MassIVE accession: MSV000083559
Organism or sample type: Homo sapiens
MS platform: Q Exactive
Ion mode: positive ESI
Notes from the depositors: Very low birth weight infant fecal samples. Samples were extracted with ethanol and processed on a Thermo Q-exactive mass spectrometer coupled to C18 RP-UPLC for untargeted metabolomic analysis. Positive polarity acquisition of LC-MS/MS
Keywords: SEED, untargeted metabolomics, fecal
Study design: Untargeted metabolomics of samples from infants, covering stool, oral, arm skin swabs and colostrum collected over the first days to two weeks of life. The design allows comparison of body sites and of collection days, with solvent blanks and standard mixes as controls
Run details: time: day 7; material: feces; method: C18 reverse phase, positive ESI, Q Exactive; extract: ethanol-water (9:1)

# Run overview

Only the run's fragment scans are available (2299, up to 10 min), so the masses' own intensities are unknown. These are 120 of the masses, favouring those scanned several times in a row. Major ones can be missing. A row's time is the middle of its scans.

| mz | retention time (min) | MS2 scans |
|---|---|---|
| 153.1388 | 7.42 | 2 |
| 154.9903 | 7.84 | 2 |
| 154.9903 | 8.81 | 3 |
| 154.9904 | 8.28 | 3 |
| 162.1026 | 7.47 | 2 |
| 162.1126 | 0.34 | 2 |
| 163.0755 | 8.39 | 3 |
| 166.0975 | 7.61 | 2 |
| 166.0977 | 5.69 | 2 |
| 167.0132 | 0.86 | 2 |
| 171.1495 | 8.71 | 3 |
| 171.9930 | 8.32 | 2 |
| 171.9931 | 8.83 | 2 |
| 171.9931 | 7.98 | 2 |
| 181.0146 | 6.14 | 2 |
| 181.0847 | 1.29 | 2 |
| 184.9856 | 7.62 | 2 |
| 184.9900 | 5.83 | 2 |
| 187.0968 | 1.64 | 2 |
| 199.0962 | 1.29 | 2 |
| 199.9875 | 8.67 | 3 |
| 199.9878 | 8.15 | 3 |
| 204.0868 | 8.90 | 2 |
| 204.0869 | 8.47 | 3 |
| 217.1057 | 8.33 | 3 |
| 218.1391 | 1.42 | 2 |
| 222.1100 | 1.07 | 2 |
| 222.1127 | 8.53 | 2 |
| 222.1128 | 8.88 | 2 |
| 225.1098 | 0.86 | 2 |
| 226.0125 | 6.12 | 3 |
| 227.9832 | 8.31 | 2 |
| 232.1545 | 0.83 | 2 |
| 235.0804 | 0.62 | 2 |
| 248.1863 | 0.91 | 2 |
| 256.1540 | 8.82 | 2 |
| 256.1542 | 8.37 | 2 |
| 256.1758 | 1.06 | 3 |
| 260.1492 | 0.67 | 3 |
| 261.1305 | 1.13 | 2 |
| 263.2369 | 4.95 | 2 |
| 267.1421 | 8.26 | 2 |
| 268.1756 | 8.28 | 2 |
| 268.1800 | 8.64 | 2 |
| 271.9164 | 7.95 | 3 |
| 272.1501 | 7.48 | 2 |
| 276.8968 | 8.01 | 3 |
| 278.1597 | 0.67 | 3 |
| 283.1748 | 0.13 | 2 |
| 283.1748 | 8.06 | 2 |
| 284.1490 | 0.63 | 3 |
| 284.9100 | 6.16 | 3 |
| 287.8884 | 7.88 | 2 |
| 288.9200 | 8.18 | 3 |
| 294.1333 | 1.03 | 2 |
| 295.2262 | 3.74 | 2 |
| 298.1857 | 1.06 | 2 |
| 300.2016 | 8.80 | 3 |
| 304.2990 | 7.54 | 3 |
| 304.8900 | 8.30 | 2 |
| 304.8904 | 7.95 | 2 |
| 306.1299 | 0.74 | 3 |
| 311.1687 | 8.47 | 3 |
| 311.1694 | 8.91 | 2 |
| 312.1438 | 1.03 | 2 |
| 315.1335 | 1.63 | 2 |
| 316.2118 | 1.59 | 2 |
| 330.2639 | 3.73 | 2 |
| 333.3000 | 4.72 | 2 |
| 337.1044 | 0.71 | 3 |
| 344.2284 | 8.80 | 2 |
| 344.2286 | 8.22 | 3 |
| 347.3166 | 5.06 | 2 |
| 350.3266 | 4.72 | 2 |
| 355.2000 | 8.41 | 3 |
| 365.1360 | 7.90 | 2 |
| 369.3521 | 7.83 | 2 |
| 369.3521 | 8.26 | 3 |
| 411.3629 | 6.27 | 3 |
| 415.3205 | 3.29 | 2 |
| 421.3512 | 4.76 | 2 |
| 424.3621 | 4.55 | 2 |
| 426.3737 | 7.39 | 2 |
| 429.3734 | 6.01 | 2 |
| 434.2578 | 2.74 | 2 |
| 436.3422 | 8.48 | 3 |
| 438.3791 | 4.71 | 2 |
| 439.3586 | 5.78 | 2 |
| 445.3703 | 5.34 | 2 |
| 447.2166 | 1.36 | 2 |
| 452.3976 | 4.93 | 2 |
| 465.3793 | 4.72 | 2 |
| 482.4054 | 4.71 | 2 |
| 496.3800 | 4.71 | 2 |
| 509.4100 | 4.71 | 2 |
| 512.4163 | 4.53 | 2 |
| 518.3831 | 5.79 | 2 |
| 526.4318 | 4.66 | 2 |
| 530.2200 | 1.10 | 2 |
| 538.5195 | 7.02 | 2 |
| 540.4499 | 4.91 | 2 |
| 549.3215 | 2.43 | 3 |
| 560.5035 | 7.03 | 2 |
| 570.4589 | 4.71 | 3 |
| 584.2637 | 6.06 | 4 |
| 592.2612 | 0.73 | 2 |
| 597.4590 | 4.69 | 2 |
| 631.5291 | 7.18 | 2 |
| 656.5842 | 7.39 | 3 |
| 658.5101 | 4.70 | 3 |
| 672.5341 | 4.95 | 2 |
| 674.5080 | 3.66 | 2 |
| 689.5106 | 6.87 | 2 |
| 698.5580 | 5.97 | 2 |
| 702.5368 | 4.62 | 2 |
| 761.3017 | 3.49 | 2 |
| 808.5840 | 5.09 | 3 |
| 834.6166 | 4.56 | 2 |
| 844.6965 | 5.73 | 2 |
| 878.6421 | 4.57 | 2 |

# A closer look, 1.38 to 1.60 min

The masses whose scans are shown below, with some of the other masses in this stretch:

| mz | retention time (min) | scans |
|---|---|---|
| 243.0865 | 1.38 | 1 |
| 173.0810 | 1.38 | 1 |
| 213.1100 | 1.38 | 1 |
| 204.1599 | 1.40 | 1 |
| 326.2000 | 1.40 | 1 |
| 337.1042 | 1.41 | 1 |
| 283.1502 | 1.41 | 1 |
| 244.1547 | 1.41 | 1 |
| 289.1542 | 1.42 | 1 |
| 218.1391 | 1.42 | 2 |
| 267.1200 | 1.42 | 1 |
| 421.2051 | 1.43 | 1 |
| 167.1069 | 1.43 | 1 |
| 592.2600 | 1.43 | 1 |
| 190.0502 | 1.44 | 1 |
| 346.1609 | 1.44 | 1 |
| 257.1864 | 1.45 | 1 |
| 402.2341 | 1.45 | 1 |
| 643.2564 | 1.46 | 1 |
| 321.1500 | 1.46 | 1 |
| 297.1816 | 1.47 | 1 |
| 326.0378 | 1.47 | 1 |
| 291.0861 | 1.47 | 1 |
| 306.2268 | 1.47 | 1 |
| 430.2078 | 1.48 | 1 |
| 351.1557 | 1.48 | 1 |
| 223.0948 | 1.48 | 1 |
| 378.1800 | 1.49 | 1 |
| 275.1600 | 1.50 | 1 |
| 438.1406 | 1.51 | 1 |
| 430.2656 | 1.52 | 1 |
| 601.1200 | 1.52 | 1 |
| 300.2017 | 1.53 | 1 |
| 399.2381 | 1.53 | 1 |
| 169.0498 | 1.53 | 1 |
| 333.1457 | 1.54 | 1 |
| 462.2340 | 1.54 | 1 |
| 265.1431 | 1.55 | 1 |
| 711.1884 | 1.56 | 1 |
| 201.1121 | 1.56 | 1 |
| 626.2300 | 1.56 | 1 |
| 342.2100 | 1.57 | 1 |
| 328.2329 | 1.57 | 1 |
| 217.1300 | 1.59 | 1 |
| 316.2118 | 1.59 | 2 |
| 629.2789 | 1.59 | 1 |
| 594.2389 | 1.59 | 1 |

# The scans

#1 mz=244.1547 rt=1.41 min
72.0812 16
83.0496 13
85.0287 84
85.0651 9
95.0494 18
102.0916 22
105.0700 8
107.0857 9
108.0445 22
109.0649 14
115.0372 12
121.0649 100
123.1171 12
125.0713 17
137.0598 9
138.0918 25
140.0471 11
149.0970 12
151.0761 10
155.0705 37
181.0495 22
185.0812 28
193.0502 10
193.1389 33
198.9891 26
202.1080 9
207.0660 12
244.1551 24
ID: Ion formula C12H22NO4+; adduct and structure open. Confidence 1.00.
Peak formulas, by exact mass:
83.0496 C5H7O+
85.0287 C4H5O2+
85.0651 C5H9O+
95.0494 C6H7O+
105.0700 C8H9+
107.0857 C8H11+
109.0649 C7H9O+
121.0649 C8H9O+
123.1171 C9H15+
140.0471 C7H8O3+•
149.0970 C10H13O+
151.0761 C9H11O2+
155.0705 C8H11O3+
185.0812 C9H13O4+
202.1080 C9H16NO4+
244.1551 C12H22NO4+ (precursor)

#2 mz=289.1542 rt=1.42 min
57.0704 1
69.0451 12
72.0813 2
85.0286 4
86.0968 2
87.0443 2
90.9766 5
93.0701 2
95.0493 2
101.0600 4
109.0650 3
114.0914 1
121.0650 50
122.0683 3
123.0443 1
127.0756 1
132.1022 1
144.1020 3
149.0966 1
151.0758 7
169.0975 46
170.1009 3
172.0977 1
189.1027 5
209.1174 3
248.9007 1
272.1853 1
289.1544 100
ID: Tentative composition C16H21N2O3+. Another ion of the same compound would help confirm this. Confidence 0.73.
Peak formulas, by exact mass:
69.0451 C3H5N2+
85.0286 C4H5O2+
101.0600 C5H9O2+
109.0650 C7H9O+
121.0650 C8H9O+
144.1020 C7H14NO2+
151.0758 C9H11O2+
169.0975 C8H13N2O2+
189.1027 C11H13N2O+
209.1174 C12H17O3+
289.1544 C16H21N2O3+ (precursor)

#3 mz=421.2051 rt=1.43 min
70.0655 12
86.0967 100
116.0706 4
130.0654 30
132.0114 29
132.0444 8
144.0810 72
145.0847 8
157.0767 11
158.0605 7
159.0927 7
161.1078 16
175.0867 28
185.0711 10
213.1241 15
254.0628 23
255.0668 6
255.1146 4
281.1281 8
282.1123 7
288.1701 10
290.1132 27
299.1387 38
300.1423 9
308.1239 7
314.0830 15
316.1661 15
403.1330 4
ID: Fragments with one fitting formula: 161.1078 C10H13N2+, 144.0810 C10H10N+, 130.0654 C9H8N+, 86.0967 C5H12N+, 70.0655 C4H8N+. No confident formula. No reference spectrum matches.

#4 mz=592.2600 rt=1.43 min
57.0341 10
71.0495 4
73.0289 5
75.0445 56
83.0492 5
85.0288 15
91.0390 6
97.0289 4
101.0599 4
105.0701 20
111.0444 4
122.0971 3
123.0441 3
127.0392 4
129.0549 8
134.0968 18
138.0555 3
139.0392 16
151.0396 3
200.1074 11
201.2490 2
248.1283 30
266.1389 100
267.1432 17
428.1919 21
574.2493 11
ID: Ion C26H42NO14+, likely [M+H]+ of C26H41NO14; structure open. Confidence 0.98. Class: Organooxygen compounds.
Peak formulas, by exact mass:
57.0341 C3H5O+
73.0289 C3H5O2+
75.0445 C3H7O2+
83.0492 C5H7O+
85.0288 C4H5O2+
91.0390 C3H7O3+
105.0701 C8H9+
111.0444 C6H7O2+
127.0392 C6H7O3+
129.0549 C6H9O3+
134.0968 C9H12N+
139.0392 C7H7O3+
200.1074 C13H14NO+
248.1283 C14H18NO3+
266.1389 C14H20NO4+
428.1919 C20H30NO9+
574.2493 C26H40NO13+

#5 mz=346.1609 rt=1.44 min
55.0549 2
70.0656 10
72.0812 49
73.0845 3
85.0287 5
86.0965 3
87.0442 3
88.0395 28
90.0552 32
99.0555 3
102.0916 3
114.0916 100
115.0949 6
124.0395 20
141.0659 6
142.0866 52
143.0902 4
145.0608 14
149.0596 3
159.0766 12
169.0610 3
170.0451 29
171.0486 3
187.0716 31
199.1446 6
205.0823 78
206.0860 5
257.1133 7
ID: Ion C14H24N3O7+, likely [M+H]+ of C14H23N3O7; structure open. Confidence 0.98. Class: Polypeptides.
Possible structures for C14H23N3O7 [M+H]+ (probability):
CC(=O)NC(C(=O)NC(CC(=O)O)C(=O)NC(C)C(=O)O)C(C)C (in silico): 0.22
CC(=O)NC(C(=O)NC(C)C(=O)NC(CC(=O)O)C(=O)O)C(C)C: 0.03
something else: 0.75
Peak formulas, by exact mass:
70.0656 C4H8N+
72.0812 C4H10N+
85.0287 C4H5O2+
88.0395 C3H6NO2+
90.0552 C3H8NO2+
114.0916 C6H12NO+
124.0395 C6H6NO2+
141.0659 C6H9N2O2+
142.0866 C7H12NO2+
145.0608 C5H9N2O3+
159.0766 C6H11N2O3+
170.0451 C7H8NO4+
187.0716 C7H11N2O4+
199.1446 C10H19N2O2+
205.0823 C7H13N2O5+
257.1133 C11H17N2O5+

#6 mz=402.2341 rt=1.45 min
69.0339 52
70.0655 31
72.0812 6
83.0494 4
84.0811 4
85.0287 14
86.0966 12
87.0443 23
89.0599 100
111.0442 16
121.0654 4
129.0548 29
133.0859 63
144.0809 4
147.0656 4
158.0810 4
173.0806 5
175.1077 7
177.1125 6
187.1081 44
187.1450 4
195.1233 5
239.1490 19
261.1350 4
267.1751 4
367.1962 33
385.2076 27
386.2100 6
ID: Ion C17H32N5O6+, likely [M+H]+ of C17H31N5O6; structure open. A better scan would help confirm this. Confidence 0.73.
Peak formulas, by exact mass:
69.0339 C4H5O+
70.0655 C4H8N+
72.0812 C4H10N+
83.0494 C5H7O+
84.0811 C5H10N+
85.0287 C4H5O2+
86.0966 C5H12N+
87.0443 C4H7O2+
89.0599 C4H9O2+
111.0442 C6H7O2+
129.0548 C6H9O3+
133.0859 C6H13O3+
144.0809 C10H10N+
147.0656 C6H11O4+
158.0810 C7H12NO3+
173.0806 C8H13O4+
175.1077 C7H15N2O3+
177.1125 C8H17O4+
187.1081 C8H15N2O3+
187.1450 C9H19N2O2+
239.1490 C10H23O6+
261.1350 C12H21O6+
367.1962 C17H27N4O5+
385.2076 C17H29N4O6+

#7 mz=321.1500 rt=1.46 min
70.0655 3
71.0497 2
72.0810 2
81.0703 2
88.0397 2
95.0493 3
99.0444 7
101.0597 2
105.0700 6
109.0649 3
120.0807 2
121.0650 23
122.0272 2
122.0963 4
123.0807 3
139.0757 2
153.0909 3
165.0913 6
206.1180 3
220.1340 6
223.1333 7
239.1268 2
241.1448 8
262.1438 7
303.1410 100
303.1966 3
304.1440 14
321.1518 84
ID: Precursor loses H2O to 303.1410. Fragments with one fitting formula: 105.0700 C8H9+, 99.0444 C5H7O2+. No confident formula. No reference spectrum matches.

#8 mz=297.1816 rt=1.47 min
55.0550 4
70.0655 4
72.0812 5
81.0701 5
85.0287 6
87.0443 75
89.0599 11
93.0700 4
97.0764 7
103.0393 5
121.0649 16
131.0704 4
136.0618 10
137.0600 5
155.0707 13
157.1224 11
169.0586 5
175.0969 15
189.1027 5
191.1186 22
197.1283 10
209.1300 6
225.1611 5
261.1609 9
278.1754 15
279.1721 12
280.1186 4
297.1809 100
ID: Tentative composition C15H25N2O4+. Confidence 0.80.
Peak formulas, by exact mass:
55.0550 C4H7+
70.0655 C4H8N+
72.0812 C4H10N+
81.0701 C6H9+
85.0287 C4H5O2+
87.0443 C4H7O2+
93.0700 C7H9+
97.0764 C5H9N2+
103.0393 C4H7O3+
121.0649 C8H9O+
131.0704 C6H11O3+
137.0600 C8H9O2+
155.0707 C8H11O3+
157.1224 C9H17O2+
175.0969 C8H15O4+
191.1186 C11H15N2O+
197.1283 C10H17N2O2+
225.1611 C12H21N2O2+
261.1609 C15H21N2O2+
279.1721 C15H23N2O3+
297.1809 C15H25N2O4+ (precursor)

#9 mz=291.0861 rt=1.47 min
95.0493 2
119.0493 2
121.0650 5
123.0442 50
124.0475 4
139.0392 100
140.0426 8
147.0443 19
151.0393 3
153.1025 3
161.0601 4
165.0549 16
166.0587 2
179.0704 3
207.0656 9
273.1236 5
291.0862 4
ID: Neutral formula C15H14O6 ([M+H]+); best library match epicatechin, SMILES Oc1cc(O)c2c(c1)OC(c1ccc(O)c(O)c1)C(O)C2. Alternative with the same formula: 3`,4,4`,5,7-Pentahydroxyflavan (Oc1cc(O)c2c(c1)OC(c1ccc(O)c(O)c1)CC2O). Class: Phenylpropanoids and polyketides > Flavonoids.
Peak formulas, by exact mass:
95.0493 C6H7O+
119.0493 C8H7O+
123.0442 C7H7O2+
139.0392 C7H7O3+
147.0443 C9H7O2+
151.0393 C8H7O3+
161.0601 C10H9O2+
165.0549 C9H9O3+
179.0704 C10H11O3+
207.0656 C11H11O4+
291.0862 C15H15O6+ (precursor)

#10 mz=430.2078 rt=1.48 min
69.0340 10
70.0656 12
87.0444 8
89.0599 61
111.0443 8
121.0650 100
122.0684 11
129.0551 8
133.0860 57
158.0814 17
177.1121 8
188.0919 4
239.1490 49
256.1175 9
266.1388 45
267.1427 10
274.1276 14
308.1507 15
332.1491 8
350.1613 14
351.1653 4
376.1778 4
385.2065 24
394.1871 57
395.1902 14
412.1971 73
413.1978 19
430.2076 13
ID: The ion is best explained as C20H32NO9+.
Peak formulas, by exact mass:
69.0340 C4H5O+
70.0656 C4H8N+
87.0444 C4H7O2+
89.0599 C4H9O2+
111.0443 C6H7O2+
121.0650 C8H9O+
129.0551 C6H9O3+
133.0860 C6H13O3+
158.0814 C7H12NO3+
177.1121 C8H17O4+
188.0919 C8H14NO4+
239.1490 C10H23O6+
256.1175 C12H18NO5+
266.1388 C14H20NO4+
274.1276 C12H20NO6+
308.1507 C16H22NO5+
332.1491 C18H22NO5+
350.1613 C18H24NO6+
376.1778 C20H26NO6+
394.1871 C20H28NO7+
412.1971 C20H30NO8+
430.2076 C20H32NO9+ (precursor)

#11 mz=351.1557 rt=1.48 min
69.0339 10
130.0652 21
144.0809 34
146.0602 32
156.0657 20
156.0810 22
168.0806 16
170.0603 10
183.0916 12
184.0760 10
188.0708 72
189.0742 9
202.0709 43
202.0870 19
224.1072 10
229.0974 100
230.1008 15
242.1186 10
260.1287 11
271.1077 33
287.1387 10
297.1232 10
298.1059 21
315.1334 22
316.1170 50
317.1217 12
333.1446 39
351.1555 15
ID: Ion C17H23N2O6+, likely [M+H]+ of C17H22N2O6; structure open. Confidence 0.99.
Peak formulas, by exact mass:
69.0339 C4H5O+
130.0652 C9H8N+
144.0809 C10H10N+
146.0602 C9H8NO+
156.0657 C7H10NO3+
156.0810 C11H10N+
168.0806 C12H10N+
170.0603 C11H8NO+
183.0916 C12H11N2+
184.0760 C12H10NO+
188.0708 C11H10NO2+
202.0709 C8H12NO5+
202.0870 C12H12NO2+
224.1072 C15H14NO+
229.0974 C13H13N2O2+
242.1186 C15H16NO2+
260.1287 C15H18NO3+
271.1077 C15H15N2O3+
287.1387 C16H19N2O3+
297.1232 C17H17N2O3+
298.1059 C17H16NO4+
315.1334 C17H19N2O4+
316.1170 C17H18NO5+
333.1446 C17H21N2O5+
351.1555 C17H23N2O6+ (precursor)

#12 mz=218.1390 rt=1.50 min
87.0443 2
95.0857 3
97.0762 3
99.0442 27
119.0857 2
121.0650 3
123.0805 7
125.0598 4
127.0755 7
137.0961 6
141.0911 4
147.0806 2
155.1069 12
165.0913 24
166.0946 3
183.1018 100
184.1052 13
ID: Ion C10H20NO4+, likely [M+NH4]+ of C10H16O4; structure open. Confidence 0.99.
Possible structures for C10H16O4 [M+NH4]+ (probability):
6,9-dioxo-decanoic acid, CC(=O)CCC(=O)CCCCC(=O)O: 0.18
something else: 0.82
Peak formulas, by exact mass:
99.0442 C5H7O2+
123.0805 C8H11O+
125.0598 C7H9O2+
127.0755 C7H11O2+
137.0961 C9H13O+
141.0911 C8H13O2+
155.1069 C9H15O2+
165.0913 C10H13O2+
183.1018 C10H15O3+

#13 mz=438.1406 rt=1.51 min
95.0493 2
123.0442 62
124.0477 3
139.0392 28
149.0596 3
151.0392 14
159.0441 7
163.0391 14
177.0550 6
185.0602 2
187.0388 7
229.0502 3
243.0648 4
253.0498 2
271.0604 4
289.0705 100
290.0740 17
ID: Ion C20H24NO10+, likely [M+NH4]+ of C20H20O10; structure open. Confidence 0.99. Class: Flavonoids.
Peak formulas, by exact mass:
123.0442 C7H7O2+
139.0392 C7H7O3+
151.0392 C8H7O3+
159.0441 C10H7O2+
163.0391 C9H7O3+
177.0550 C10H9O3+
187.0388 C11H7O3+
289.0705 C15H13O6+

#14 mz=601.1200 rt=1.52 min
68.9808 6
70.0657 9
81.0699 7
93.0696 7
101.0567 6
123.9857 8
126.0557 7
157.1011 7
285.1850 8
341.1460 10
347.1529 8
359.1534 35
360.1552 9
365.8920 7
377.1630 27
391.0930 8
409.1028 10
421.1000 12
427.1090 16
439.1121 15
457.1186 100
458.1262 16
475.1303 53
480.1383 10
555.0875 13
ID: Fragments with one fitting formula: 157.1011 C12H13+, 126.0557 C6H8NO2+, 93.0696 C7H9+, 81.0699 C6H9+, 70.0657 C4H8N+. No confident formula. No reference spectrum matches.

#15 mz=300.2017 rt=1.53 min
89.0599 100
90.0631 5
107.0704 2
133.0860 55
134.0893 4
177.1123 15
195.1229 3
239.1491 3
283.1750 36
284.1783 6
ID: [M+NH4]+ of C12H26O7: Hexaethylene glycol, OCCOCCOCCOCCOCCOCCO. Confidence 0.94. Class: Organooxygen compounds.
Possible structures for C12H26O7 [M+NH4]+ (probability):
Hexaethylene glycol, OCCOCCOCCOCCOCCOCCO: 0.94
something else: 0.06
Peak formulas, by exact mass:
89.0599 C4H9O2+
133.0860 C6H13O3+
283.1750 C12H27O7+

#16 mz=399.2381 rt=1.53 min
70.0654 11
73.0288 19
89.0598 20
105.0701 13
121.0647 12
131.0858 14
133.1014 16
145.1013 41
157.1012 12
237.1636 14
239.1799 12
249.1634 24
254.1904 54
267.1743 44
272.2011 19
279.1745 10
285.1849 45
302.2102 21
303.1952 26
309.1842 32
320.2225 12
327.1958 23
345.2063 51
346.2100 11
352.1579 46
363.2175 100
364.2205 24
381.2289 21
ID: Precursor loses H2O to 381.2289, 2 H2O to 363.2175, 3 H2O to 345.2063. Fragments with one fitting formula: 157.1012 C12H13+, 145.1013 C11H13+, 133.1014 C10H13+, 131.0858 C10H11+, 105.0701 C8H9+, 89.0598 C4H9O2+, 73.0288 C3H5O2+, 70.0654 C4H8N+. No confident formula. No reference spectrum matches.

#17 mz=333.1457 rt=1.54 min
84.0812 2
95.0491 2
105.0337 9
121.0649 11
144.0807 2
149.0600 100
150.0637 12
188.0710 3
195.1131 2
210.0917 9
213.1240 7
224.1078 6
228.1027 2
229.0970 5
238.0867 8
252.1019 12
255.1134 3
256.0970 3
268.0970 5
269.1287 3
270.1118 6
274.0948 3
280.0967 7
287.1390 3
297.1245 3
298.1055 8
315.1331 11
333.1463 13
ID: Tentative composition C17H21N2O5+. Confidence 0.53.
Peak formulas, by exact mass:
105.0337 C7H5O+
121.0649 C8H9O+
149.0600 C9H9O2+
210.0917 C14H12NO+
213.1240 C10H17N2O3+
224.1078 C15H14NO+
229.0970 C13H13N2O2+
238.0867 C15H12NO2+
252.1019 C16H14NO2+
268.0970 C16H14NO3+
270.1118 C16H16NO3+
280.0967 C17H14NO3+
315.1331 C17H19N2O4+
333.1463 C17H21N2O5+ (precursor)

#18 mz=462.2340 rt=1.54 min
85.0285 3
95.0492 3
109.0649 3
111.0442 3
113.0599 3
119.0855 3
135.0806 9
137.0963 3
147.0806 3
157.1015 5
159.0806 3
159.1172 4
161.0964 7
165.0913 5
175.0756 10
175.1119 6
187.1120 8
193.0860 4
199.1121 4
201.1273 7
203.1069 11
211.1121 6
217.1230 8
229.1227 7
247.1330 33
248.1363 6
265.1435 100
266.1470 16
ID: Ion C21H36NO10+, likely [M+NH4]+ of C21H32O10; structure open. Confidence 0.99. Class: Prenol lipids.
Possible structures for C21H32O10 [M+NH4]+ (probability):
dihydrophaseic acid 4-O-glucoside, CC(C=CC1(O)C2(C)COC1(C)CC(OC1OC(CO)C(O)C(O)C1O)C2)=CC(=O)O: 0.28
CC1C2(OC3OC(CO)C(O)C(O)C3O)CC34CC(=O)OC3(CC(O)C4C)C1(C)CO2: 0.05
something else: 0.67
Peak formulas, by exact mass:
135.0806 C9H11O+
157.1015 C12H13+
161.0964 C11H13O+
165.0913 C10H13O2+
175.0756 C11H11O2+
175.1119 C12H15O+
187.1120 C13H15O+
193.0860 C11H13O3+
201.1273 C14H17O+
203.1069 C13H15O2+
211.1121 C15H15O+
217.1230 C14H17O2+
229.1227 C15H17O2+
247.1330 C15H19O3+
265.1435 C15H21O4+

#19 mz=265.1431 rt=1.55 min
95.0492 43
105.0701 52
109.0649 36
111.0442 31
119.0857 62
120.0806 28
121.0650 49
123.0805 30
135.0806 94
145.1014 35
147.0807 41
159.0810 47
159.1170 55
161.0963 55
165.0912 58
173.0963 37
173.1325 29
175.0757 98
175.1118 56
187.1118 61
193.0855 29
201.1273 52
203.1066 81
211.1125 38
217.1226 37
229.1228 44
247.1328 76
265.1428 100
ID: Precursor ion composition C15H21O4+; no structure assigned.
Peak formulas, by exact mass:
95.0492 C6H7O+
105.0701 C8H9+
109.0649 C7H9O+
111.0442 C6H7O2+
119.0857 C9H11+
121.0650 C8H9O+
123.0805 C8H11O+
135.0806 C9H11O+
145.1014 C11H13+
147.0807 C10H11O+
159.0810 C11H11O+
159.1170 C12H15+
161.0963 C11H13O+
165.0912 C10H13O2+
173.0963 C12H13O+
173.1325 C13H17+
175.0757 C11H11O2+
175.1118 C12H15O+
187.1118 C13H15O+
193.0855 C11H13O3+
201.1273 C14H17O+
203.1066 C13H15O2+
211.1125 C15H15O+
217.1226 C14H17O2+
229.1228 C15H17O2+
247.1328 C15H19O3+
265.1428 C15H21O4+ (precursor)

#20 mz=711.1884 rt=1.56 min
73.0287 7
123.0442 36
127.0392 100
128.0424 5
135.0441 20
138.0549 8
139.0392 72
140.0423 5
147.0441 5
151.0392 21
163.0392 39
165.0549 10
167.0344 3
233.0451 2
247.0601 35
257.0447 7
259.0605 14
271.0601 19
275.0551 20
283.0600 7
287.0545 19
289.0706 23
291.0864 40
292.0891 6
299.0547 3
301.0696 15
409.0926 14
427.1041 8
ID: Ion C35H35O16+, likely [M+H]+ of C35H34O16; structure open. Confidence 0.97. Class: Flavonoids.
Possible structures for C35H34O16 [M+H]+ (probability):
Oc1cc(O)c2c(c1)OC(c1ccc(O)c(O)c1)C(OC1OCC(O)C(O)C1O)C2c1c(O)cc(O)c2c1OC(c1ccc(O)c(O)c1)C(O)C2 (in silico): 0.16
Oc1cc(O)c2c(c1)OC(c1ccc(O)c(O)c1)C(O)C2c1c(OC2OCC(O)C(O)C2O)cc(O)c2c1OC(c1ccc(O)c(O)c1)C(O)C2: 0.06
something else: 0.78
Peak formulas, by exact mass:
73.0287 C3H5O2+
123.0442 C7H7O2+
127.0392 C6H7O3+
135.0441 C8H7O2+
139.0392 C7H7O3+
147.0441 C9H7O2+
151.0392 C8H7O3+
163.0392 C9H7O3+
165.0549 C9H9O3+
247.0601 C13H11O5+
257.0447 C14H9O5+
259.0605 C14H11O5+
271.0601 C15H11O5+
275.0551 C14H11O6+
283.0600 C16H11O5+
287.0545 C15H11O6+
289.0706 C15H13O6+
291.0864 C15H15O6+
301.0696 C16H13O6+
409.0926 C22H17O8+
427.1041 C22H19O9+

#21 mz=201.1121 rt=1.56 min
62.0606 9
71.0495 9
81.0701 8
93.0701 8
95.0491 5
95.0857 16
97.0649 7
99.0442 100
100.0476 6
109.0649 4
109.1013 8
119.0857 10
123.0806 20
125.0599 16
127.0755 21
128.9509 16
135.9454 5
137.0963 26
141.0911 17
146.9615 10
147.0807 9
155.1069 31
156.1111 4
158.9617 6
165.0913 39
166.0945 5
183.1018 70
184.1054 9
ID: Ion formula C10H17O4+; adduct and structure open. Confidence 1.00.
Peak formulas, by exact mass:
71.0495 C4H7O+
81.0701 C6H9+
93.0701 C7H9+
95.0491 C6H7O+
95.0857 C7H11+
97.0649 C6H9O+
99.0442 C5H7O2+
109.0649 C7H9O+
109.1013 C8H13+
119.0857 C9H11+
123.0806 C8H11O+
125.0599 C7H9O2+
127.0755 C7H11O2+
137.0963 C9H13O+
141.0911 C8H13O2+
147.0807 C10H11O+
155.1069 C9H15O2+
165.0913 C10H13O2+
183.1018 C10H15O3+

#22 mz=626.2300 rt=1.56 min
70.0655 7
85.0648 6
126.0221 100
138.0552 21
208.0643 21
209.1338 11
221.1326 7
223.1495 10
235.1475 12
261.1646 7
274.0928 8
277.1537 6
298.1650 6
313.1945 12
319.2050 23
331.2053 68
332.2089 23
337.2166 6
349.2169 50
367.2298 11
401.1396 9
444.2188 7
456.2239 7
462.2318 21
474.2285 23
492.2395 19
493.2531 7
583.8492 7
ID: Fragments with one fitting formula: 70.0655 C4H8N+. No confident formula. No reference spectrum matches.

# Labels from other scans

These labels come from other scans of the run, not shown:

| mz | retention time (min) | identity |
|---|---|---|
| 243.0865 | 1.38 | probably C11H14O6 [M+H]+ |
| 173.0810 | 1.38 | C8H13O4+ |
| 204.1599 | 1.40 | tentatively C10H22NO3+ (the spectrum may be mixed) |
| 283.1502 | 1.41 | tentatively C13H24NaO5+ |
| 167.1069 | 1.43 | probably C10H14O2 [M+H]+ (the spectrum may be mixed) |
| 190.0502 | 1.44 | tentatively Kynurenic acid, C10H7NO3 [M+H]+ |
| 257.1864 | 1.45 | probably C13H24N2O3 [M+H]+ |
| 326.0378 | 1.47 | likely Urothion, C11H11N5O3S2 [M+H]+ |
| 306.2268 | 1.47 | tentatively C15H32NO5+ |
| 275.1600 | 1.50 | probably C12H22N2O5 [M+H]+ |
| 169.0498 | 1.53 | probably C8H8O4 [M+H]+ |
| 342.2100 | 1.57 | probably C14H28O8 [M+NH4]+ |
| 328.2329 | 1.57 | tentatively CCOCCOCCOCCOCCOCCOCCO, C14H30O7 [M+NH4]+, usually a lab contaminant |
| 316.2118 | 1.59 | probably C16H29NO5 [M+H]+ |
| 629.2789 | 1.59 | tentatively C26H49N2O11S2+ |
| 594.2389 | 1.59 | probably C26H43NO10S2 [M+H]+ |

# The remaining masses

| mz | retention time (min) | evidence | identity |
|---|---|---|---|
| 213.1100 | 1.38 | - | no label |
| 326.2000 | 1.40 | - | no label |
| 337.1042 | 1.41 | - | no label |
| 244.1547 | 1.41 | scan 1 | C12H22NO4+ |
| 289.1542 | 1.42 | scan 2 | tentatively C16H21N2O3+ |
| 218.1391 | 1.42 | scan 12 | probably C10H16O4 [M+NH4]+ |
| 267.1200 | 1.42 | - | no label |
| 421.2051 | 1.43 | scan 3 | no label |
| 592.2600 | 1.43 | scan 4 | probably C26H41NO14 [M+H]+ |
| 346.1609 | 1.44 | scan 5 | probably C14H23N3O7 [M+H]+ |
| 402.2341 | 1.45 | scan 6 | probably C17H31N5O6 [M+H]+ |
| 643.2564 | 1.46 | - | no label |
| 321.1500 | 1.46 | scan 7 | no label |
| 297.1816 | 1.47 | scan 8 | tentatively C15H25N2O4+ |
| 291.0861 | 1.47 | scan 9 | putatively epicatechin or an isomer, C15H14O6 [M+H]+ |
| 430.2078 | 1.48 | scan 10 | C20H32NO9+ |
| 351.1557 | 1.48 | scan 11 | probably C17H22N2O6 [M+H]+ |
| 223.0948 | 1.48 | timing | probably [M+Na]+ of the molecule that gives 218.1391 (C10H16O4) |
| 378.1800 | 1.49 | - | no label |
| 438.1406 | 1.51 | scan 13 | probably C20H20O10 [M+NH4]+ |
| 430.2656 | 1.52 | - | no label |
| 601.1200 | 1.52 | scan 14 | no label |
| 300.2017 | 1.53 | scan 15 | Hexaethylene glycol, C12H26O7 [M+NH4]+, usually a lab contaminant |
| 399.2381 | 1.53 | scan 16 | no label |
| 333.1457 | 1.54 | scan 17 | tentatively C17H21N2O5+ |
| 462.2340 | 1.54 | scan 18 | probably C21H32O10 [M+NH4]+ |
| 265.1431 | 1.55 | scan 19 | C15H21O4+ |
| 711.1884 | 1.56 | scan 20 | probably C35H34O16 [M+H]+ |
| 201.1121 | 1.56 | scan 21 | C10H17O4+ |
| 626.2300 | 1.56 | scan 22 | no label |
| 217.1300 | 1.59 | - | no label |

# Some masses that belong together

- At 1.42 min, 2 masses probably come from one molecule, C10H16O4: 218.1391 [M+NH4]+ and 223.0948 [M+Na]+.